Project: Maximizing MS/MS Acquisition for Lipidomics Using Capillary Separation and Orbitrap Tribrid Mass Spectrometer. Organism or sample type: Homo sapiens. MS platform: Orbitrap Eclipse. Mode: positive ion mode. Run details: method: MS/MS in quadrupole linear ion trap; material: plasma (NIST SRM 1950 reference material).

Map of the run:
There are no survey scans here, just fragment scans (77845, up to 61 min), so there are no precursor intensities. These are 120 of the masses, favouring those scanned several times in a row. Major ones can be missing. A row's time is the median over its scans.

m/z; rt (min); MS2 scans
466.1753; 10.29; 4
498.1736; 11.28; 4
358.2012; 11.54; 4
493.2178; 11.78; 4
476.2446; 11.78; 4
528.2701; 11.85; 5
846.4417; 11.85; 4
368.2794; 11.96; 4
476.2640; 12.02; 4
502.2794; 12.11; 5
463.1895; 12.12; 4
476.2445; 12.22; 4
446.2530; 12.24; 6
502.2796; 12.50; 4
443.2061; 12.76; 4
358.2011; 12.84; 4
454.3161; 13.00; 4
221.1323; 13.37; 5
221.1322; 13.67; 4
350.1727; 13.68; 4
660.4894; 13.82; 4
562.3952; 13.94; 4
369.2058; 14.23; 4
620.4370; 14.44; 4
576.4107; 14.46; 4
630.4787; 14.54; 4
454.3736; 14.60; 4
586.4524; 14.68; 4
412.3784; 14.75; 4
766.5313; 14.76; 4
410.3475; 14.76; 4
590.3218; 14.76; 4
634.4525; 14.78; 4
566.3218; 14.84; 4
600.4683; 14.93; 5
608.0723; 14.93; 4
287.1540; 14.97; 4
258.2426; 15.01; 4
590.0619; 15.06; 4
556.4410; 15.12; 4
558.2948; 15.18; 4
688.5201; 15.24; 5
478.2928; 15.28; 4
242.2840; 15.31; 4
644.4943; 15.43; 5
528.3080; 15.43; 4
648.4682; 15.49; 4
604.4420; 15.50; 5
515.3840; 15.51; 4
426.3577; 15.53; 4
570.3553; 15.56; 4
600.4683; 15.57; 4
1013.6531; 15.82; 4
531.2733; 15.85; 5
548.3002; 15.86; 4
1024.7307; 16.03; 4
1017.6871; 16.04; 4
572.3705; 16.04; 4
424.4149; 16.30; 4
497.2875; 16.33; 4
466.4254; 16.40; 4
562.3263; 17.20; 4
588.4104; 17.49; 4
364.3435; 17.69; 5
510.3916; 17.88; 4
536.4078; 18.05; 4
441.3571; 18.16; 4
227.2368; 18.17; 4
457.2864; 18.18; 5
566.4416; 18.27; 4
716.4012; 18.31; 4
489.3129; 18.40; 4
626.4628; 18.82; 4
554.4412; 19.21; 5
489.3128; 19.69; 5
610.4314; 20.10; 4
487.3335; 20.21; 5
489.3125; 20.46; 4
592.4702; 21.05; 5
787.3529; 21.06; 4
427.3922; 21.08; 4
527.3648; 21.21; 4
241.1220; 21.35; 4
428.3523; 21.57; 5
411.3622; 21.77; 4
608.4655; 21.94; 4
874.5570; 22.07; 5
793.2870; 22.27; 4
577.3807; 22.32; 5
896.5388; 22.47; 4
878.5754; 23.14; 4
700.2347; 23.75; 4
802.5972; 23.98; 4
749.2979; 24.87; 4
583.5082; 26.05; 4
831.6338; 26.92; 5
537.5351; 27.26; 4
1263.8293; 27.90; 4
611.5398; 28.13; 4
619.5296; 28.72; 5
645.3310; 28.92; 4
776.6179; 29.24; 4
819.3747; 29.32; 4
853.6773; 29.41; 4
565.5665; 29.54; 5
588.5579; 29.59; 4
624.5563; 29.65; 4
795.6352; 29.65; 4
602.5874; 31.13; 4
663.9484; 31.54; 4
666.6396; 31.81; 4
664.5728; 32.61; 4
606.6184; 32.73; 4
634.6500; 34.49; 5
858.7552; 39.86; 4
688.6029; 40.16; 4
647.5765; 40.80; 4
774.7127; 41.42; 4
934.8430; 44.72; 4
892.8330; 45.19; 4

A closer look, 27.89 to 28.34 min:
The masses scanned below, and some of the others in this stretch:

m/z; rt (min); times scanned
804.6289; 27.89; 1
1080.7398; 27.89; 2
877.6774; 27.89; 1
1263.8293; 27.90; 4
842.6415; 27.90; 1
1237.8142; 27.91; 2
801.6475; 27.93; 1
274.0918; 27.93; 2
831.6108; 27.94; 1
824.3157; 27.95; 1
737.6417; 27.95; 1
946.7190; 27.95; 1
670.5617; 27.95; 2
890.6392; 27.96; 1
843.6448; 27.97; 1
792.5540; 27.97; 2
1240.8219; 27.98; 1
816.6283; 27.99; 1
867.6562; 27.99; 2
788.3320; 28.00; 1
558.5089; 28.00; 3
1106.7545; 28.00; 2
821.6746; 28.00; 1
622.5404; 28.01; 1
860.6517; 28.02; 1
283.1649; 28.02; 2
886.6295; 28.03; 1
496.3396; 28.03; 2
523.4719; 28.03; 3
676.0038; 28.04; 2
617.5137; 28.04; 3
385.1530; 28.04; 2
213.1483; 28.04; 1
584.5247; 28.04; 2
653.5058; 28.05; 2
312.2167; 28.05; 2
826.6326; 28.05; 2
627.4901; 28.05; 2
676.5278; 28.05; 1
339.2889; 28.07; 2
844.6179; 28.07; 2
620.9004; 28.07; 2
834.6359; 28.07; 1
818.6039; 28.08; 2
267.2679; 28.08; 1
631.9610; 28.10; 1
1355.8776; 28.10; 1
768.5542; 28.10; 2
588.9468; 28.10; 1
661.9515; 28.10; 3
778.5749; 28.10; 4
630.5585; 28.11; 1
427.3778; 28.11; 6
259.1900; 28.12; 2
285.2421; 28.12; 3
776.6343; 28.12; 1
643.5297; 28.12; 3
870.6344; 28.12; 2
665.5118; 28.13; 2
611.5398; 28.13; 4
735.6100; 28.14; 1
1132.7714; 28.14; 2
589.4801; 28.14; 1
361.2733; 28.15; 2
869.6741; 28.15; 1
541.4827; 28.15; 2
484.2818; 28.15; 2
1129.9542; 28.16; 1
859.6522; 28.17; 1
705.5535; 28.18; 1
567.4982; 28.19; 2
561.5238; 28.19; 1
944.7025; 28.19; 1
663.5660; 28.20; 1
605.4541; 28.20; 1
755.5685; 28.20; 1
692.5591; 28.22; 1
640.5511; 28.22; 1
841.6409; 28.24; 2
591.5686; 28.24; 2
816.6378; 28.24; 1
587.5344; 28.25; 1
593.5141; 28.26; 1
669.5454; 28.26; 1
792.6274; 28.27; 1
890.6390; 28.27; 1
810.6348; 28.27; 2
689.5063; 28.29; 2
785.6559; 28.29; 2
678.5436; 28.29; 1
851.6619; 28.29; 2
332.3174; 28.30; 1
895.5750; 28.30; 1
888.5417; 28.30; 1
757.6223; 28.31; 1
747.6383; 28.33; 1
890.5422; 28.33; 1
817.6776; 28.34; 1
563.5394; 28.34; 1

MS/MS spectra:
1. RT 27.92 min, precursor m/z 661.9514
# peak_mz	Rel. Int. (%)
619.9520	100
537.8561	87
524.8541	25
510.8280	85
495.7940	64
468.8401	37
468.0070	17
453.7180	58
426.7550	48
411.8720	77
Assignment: Reads as inorganic or metal-containing ion. Estimated probability 0.65.

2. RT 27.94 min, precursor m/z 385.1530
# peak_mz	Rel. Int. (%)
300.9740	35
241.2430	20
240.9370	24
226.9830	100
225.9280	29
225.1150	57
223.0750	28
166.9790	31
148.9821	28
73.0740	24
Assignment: Formula: undetermined. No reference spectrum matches.

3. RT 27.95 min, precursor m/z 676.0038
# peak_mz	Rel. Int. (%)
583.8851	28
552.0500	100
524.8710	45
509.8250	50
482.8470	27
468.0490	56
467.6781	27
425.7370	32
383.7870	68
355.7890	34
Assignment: Reads as inorganic or metal-containing ion. Estimated probability 0.65.

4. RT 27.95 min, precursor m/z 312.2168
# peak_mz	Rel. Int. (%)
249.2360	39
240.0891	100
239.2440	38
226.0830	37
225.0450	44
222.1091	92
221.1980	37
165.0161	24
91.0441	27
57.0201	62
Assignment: Formula: undetermined. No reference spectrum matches.

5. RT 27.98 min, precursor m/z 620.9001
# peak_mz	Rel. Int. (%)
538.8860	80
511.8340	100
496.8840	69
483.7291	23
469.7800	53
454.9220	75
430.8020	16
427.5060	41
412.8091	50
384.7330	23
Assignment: Reads as inorganic or metal-containing ion. Estimated probability 0.65.

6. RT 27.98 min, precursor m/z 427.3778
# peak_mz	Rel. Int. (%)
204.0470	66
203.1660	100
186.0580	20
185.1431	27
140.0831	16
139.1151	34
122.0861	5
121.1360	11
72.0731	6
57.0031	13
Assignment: Composition C26H51O4+; not identified further. This scan alone may not settle the call. Some main peaks are unassigned, so the spectrum may be mixed.

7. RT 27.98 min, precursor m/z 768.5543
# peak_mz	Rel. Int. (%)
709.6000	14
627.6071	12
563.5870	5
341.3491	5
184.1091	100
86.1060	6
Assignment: Best ion formula, uncertain: C43H79NO8P+.

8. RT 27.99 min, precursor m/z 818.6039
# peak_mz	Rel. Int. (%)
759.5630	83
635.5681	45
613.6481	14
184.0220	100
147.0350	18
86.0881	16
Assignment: Composition C48H85NO7P+; not identified further. This scan alone may not settle the call.

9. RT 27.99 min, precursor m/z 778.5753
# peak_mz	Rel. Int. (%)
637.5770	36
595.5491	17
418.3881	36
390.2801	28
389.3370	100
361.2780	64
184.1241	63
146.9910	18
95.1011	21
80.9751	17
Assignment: Best ion formula, uncertain: C45H81NO7P+.

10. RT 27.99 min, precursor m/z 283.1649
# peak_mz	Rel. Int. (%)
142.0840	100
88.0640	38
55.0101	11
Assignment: Best ion formula, uncertain: C14H23N2O4+. This scan alone may not settle the call. Some main peaks are unassigned, so the spectrum may be mixed.

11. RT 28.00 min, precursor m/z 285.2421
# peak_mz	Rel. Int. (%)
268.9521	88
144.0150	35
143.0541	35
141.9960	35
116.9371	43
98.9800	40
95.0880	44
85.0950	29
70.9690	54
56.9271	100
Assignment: Composition C17H33O3+; not identified further. This scan alone may not settle the call. Some main peaks are unassigned, so the spectrum may be mixed.

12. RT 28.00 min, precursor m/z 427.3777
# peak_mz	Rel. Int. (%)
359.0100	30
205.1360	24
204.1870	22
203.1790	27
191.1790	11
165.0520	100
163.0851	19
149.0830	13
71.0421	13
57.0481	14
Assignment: Best ion formula, uncertain: C26H51O4+. This scan alone may not settle the call. Some main peaks are unassigned, so the spectrum may be mixed.

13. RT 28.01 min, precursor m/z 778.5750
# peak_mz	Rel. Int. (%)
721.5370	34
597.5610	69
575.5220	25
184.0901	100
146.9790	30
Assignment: Best ion formula, uncertain: C45H81NO7P+. This scan alone may not settle the call.

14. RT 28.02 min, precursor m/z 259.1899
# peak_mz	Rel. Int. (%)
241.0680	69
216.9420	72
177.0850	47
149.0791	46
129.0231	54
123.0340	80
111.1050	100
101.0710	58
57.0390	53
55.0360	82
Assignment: Formula: undetermined. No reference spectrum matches.

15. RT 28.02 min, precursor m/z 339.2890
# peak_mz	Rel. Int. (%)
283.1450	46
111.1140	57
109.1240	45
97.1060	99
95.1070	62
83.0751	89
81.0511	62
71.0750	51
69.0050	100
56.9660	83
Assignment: Best ion formula, uncertain: C21H39O3+. This scan alone may not settle the call. Some main peaks are unassigned, so the spectrum may be mixed.

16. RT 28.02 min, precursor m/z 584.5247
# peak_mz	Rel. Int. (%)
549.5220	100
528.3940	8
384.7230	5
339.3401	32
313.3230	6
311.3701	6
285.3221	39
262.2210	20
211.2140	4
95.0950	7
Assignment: Best ion formula, uncertain: C35H70NO5+. Some main peaks are unassigned, so the spectrum may be mixed.

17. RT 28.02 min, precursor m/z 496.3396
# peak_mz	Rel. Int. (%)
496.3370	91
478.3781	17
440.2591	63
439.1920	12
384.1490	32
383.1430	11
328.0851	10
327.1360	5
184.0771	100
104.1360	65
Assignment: Best ion formula, uncertain: C24H51NO7P+. Some main peaks are unassigned, so the spectrum may be mixed.

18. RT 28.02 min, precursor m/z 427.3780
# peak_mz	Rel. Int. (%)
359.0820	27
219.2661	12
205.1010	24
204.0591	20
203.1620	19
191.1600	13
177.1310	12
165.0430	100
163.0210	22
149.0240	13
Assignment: Best ion formula, uncertain: C26H51O4+. This scan alone may not settle the call. Some main peaks are unassigned, so the spectrum may be mixed.

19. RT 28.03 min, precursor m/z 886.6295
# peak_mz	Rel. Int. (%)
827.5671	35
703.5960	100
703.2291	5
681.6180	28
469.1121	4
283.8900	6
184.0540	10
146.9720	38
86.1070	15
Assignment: C50H90NNaO8P+; most likely C50H90NO8P as [M+Na]+. No structure assigned. Estimated probability 0.84. Class: Glycerophospholipids. This scan alone may not settle the call.

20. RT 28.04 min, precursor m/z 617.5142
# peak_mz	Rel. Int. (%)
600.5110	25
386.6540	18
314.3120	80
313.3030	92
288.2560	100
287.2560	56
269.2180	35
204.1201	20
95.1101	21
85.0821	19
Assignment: Best ion formula, uncertain: C39H69O5+. Some main peaks are unassigned, so the spectrum may be mixed.

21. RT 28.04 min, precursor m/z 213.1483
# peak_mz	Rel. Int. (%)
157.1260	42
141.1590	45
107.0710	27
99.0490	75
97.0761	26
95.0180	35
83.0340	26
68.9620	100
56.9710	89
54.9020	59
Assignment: Formula: undetermined. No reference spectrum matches.

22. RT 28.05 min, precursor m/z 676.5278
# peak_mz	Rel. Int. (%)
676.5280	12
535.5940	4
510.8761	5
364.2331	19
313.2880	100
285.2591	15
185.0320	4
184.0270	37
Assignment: Best ion formula, uncertain: C37H75NO7P+. Estimated probability 0.59.

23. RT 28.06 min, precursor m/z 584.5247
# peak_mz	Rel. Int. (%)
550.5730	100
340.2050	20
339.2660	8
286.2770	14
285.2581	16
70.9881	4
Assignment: Best ion formula, uncertain: C35H70NO5+. Some main peaks are unassigned, so the spectrum may be mixed.

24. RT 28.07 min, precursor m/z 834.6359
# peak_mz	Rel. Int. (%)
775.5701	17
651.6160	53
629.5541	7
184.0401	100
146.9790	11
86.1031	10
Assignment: Best ion formula, uncertain: C47H90NNaO7P+.

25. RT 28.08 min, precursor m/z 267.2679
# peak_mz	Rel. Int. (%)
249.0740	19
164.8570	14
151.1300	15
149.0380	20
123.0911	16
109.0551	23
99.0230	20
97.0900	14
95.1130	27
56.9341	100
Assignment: Formula: undetermined. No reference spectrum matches.

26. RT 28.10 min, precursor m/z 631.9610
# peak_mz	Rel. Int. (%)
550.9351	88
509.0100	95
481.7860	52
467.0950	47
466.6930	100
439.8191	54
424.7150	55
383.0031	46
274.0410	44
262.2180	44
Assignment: Reads as inorganic or metal-containing ion. Estimated probability 0.65.

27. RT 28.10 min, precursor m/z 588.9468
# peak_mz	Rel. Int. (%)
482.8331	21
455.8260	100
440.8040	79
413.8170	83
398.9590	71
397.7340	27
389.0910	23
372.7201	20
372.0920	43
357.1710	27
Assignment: Reads as inorganic or metal-containing ion. Estimated probability 0.65.

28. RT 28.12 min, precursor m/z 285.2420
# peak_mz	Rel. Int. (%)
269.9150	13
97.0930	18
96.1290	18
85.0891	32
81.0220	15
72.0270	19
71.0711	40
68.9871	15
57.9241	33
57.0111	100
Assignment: Best ion formula, uncertain: C17H33O3+. This scan alone may not settle the call. Some main peaks are unassigned, so the spectrum may be mixed.

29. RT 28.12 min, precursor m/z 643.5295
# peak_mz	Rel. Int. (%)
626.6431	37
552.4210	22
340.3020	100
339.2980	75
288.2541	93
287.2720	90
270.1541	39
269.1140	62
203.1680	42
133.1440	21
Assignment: Composition C41H71O5+; not identified further. This scan alone may not settle the call. Some main peaks are unassigned, so the spectrum may be mixed.

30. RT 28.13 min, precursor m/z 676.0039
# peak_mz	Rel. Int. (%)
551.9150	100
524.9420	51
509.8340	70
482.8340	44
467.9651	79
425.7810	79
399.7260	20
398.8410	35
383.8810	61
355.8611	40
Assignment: Reads as inorganic or metal-containing ion. Estimated probability 0.65.

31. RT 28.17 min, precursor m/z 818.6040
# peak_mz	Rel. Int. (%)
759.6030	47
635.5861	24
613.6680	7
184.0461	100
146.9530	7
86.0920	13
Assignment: Best ion formula, uncertain: C48H85NO7P+. This scan alone may not settle the call.

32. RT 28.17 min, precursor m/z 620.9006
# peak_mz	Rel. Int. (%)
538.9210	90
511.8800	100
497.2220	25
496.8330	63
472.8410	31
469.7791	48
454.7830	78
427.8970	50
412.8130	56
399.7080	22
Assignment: Reads as inorganic or metal-containing ion. Estimated probability 0.65.

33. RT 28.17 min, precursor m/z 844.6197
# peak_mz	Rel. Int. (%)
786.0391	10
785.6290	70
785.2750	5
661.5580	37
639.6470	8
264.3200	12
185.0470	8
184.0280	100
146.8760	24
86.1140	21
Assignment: Best ion formula, uncertain: C48H88NNaO7P+. This scan alone may not settle the call.

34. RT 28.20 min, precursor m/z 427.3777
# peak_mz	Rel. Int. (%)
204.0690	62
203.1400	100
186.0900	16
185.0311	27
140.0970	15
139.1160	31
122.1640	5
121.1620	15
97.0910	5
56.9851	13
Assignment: Composition C26H51O4+; not identified further. This scan alone may not settle the call. Some main peaks are unassigned, so the spectrum may be mixed.

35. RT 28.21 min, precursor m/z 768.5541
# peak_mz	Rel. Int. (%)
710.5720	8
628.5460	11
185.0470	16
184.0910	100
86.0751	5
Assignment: Best ion formula, uncertain: C43H79NO8P+. Some main peaks are unassigned, so the spectrum may be mixed.

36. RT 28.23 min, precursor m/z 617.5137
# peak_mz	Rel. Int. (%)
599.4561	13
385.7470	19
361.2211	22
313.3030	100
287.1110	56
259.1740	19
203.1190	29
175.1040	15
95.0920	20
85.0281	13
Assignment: Formula: undetermined. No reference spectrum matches.

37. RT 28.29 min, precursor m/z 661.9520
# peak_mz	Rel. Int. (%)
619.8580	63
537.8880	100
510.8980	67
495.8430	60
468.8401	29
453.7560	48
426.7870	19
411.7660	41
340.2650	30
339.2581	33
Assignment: Reads as inorganic or metal-containing ion. Estimated probability 0.65.

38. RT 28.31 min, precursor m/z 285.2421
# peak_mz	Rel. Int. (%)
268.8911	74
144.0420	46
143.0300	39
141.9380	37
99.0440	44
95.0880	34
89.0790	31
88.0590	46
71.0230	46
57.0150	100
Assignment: Composition C17H33O3+; not identified further. This scan alone may not settle the call. Some main peaks are unassigned, so the spectrum may be mixed.

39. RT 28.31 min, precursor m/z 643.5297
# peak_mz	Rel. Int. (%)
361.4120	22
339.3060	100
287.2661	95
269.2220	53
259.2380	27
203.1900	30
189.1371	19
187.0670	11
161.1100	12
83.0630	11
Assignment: Composition C41H71O5+; not identified further. This scan alone may not settle the call. Some main peaks are unassigned, so the spectrum may be mixed.

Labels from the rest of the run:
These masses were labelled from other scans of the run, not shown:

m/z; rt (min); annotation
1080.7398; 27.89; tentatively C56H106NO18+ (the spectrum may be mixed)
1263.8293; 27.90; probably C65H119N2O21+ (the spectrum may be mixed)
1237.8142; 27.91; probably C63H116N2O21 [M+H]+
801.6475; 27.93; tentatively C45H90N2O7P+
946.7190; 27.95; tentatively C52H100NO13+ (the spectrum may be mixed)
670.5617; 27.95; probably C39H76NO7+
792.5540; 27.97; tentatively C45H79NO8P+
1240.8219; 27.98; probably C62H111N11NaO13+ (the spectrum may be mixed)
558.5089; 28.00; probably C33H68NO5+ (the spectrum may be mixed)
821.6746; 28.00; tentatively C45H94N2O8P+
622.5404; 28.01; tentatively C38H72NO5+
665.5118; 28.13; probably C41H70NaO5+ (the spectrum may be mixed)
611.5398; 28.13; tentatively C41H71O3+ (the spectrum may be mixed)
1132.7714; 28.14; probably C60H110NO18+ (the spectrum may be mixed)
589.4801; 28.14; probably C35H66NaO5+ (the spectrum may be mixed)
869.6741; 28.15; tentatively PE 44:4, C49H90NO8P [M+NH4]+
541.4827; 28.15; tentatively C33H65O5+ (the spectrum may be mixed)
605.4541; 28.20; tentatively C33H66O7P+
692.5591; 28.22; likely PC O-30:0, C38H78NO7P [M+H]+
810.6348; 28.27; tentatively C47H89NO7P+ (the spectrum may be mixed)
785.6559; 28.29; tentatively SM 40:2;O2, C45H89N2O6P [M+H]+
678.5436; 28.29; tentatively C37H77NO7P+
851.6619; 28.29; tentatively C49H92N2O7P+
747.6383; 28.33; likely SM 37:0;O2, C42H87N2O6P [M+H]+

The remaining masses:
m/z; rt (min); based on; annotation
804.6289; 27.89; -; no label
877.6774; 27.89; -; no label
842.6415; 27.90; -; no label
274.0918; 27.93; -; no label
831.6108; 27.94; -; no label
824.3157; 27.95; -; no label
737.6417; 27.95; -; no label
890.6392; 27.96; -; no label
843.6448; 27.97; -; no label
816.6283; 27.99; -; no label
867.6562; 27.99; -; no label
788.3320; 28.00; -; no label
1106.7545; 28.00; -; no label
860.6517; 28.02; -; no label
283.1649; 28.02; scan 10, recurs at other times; tentatively C14H23N2O4+ (the spectrum may be mixed) (perhaps background, or a peak's tail)
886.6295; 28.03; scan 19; probably C50H90NO8P [M+Na]+
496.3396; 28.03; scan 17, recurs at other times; tentatively C24H51NO7P+ (the spectrum may be mixed) (perhaps background, or a peak's tail)
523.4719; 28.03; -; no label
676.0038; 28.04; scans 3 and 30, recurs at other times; probably an inorganic or metal-containing ion (perhaps background, or a peak's tail)
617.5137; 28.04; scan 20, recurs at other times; tentatively C39H69O5+ (the spectrum may be mixed) (perhaps background, or a peak's tail)
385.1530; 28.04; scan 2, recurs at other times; no label (perhaps background, or a peak's tail)
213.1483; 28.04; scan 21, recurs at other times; no label (perhaps background, or a peak's tail)
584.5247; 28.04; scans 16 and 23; tentatively C35H70NO5+ (the spectrum may be mixed)
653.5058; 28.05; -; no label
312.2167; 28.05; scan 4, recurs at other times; no label (perhaps background, or a peak's tail)
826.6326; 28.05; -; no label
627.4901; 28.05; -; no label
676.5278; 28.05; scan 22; tentatively C37H75NO7P+
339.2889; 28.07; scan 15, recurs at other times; tentatively C21H39O3+ (the spectrum may be mixed) (perhaps background, or a peak's tail)
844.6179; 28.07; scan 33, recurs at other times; tentatively C48H88NNaO7P+ (perhaps background, or a peak's tail)
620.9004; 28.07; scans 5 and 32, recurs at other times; probably an inorganic or metal-containing ion (perhaps background, or a peak's tail)
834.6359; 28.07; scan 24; tentatively C47H90NNaO7P+
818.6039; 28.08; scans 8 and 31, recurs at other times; probably C48H85NO7P+ (perhaps background, or a peak's tail)
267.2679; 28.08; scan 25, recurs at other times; no label (perhaps background, or a peak's tail)
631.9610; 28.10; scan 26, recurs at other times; probably an inorganic or metal-containing ion (perhaps background, or a peak's tail)
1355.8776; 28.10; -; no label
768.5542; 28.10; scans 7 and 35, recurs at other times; tentatively C43H79NO8P+ (perhaps background, or a peak's tail)
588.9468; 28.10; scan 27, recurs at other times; probably an inorganic or metal-containing ion (perhaps background, or a peak's tail)
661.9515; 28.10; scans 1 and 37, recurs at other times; probably an inorganic or metal-containing ion (perhaps background, or a peak's tail)
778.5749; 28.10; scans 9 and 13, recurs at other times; tentatively C45H81NO7P+ (perhaps background, or a peak's tail)
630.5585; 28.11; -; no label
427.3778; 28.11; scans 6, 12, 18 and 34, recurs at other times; probably C26H51O4+ (the spectrum may be mixed) (perhaps background, or a peak's tail)
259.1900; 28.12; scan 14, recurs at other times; no label (perhaps background, or a peak's tail)
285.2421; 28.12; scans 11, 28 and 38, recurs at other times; probably C17H33O3+ (the spectrum may be mixed) (perhaps background, or a peak's tail)
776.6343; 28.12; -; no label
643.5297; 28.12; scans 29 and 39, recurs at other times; probably C41H71O5+ (the spectrum may be mixed) (perhaps background, or a peak's tail)
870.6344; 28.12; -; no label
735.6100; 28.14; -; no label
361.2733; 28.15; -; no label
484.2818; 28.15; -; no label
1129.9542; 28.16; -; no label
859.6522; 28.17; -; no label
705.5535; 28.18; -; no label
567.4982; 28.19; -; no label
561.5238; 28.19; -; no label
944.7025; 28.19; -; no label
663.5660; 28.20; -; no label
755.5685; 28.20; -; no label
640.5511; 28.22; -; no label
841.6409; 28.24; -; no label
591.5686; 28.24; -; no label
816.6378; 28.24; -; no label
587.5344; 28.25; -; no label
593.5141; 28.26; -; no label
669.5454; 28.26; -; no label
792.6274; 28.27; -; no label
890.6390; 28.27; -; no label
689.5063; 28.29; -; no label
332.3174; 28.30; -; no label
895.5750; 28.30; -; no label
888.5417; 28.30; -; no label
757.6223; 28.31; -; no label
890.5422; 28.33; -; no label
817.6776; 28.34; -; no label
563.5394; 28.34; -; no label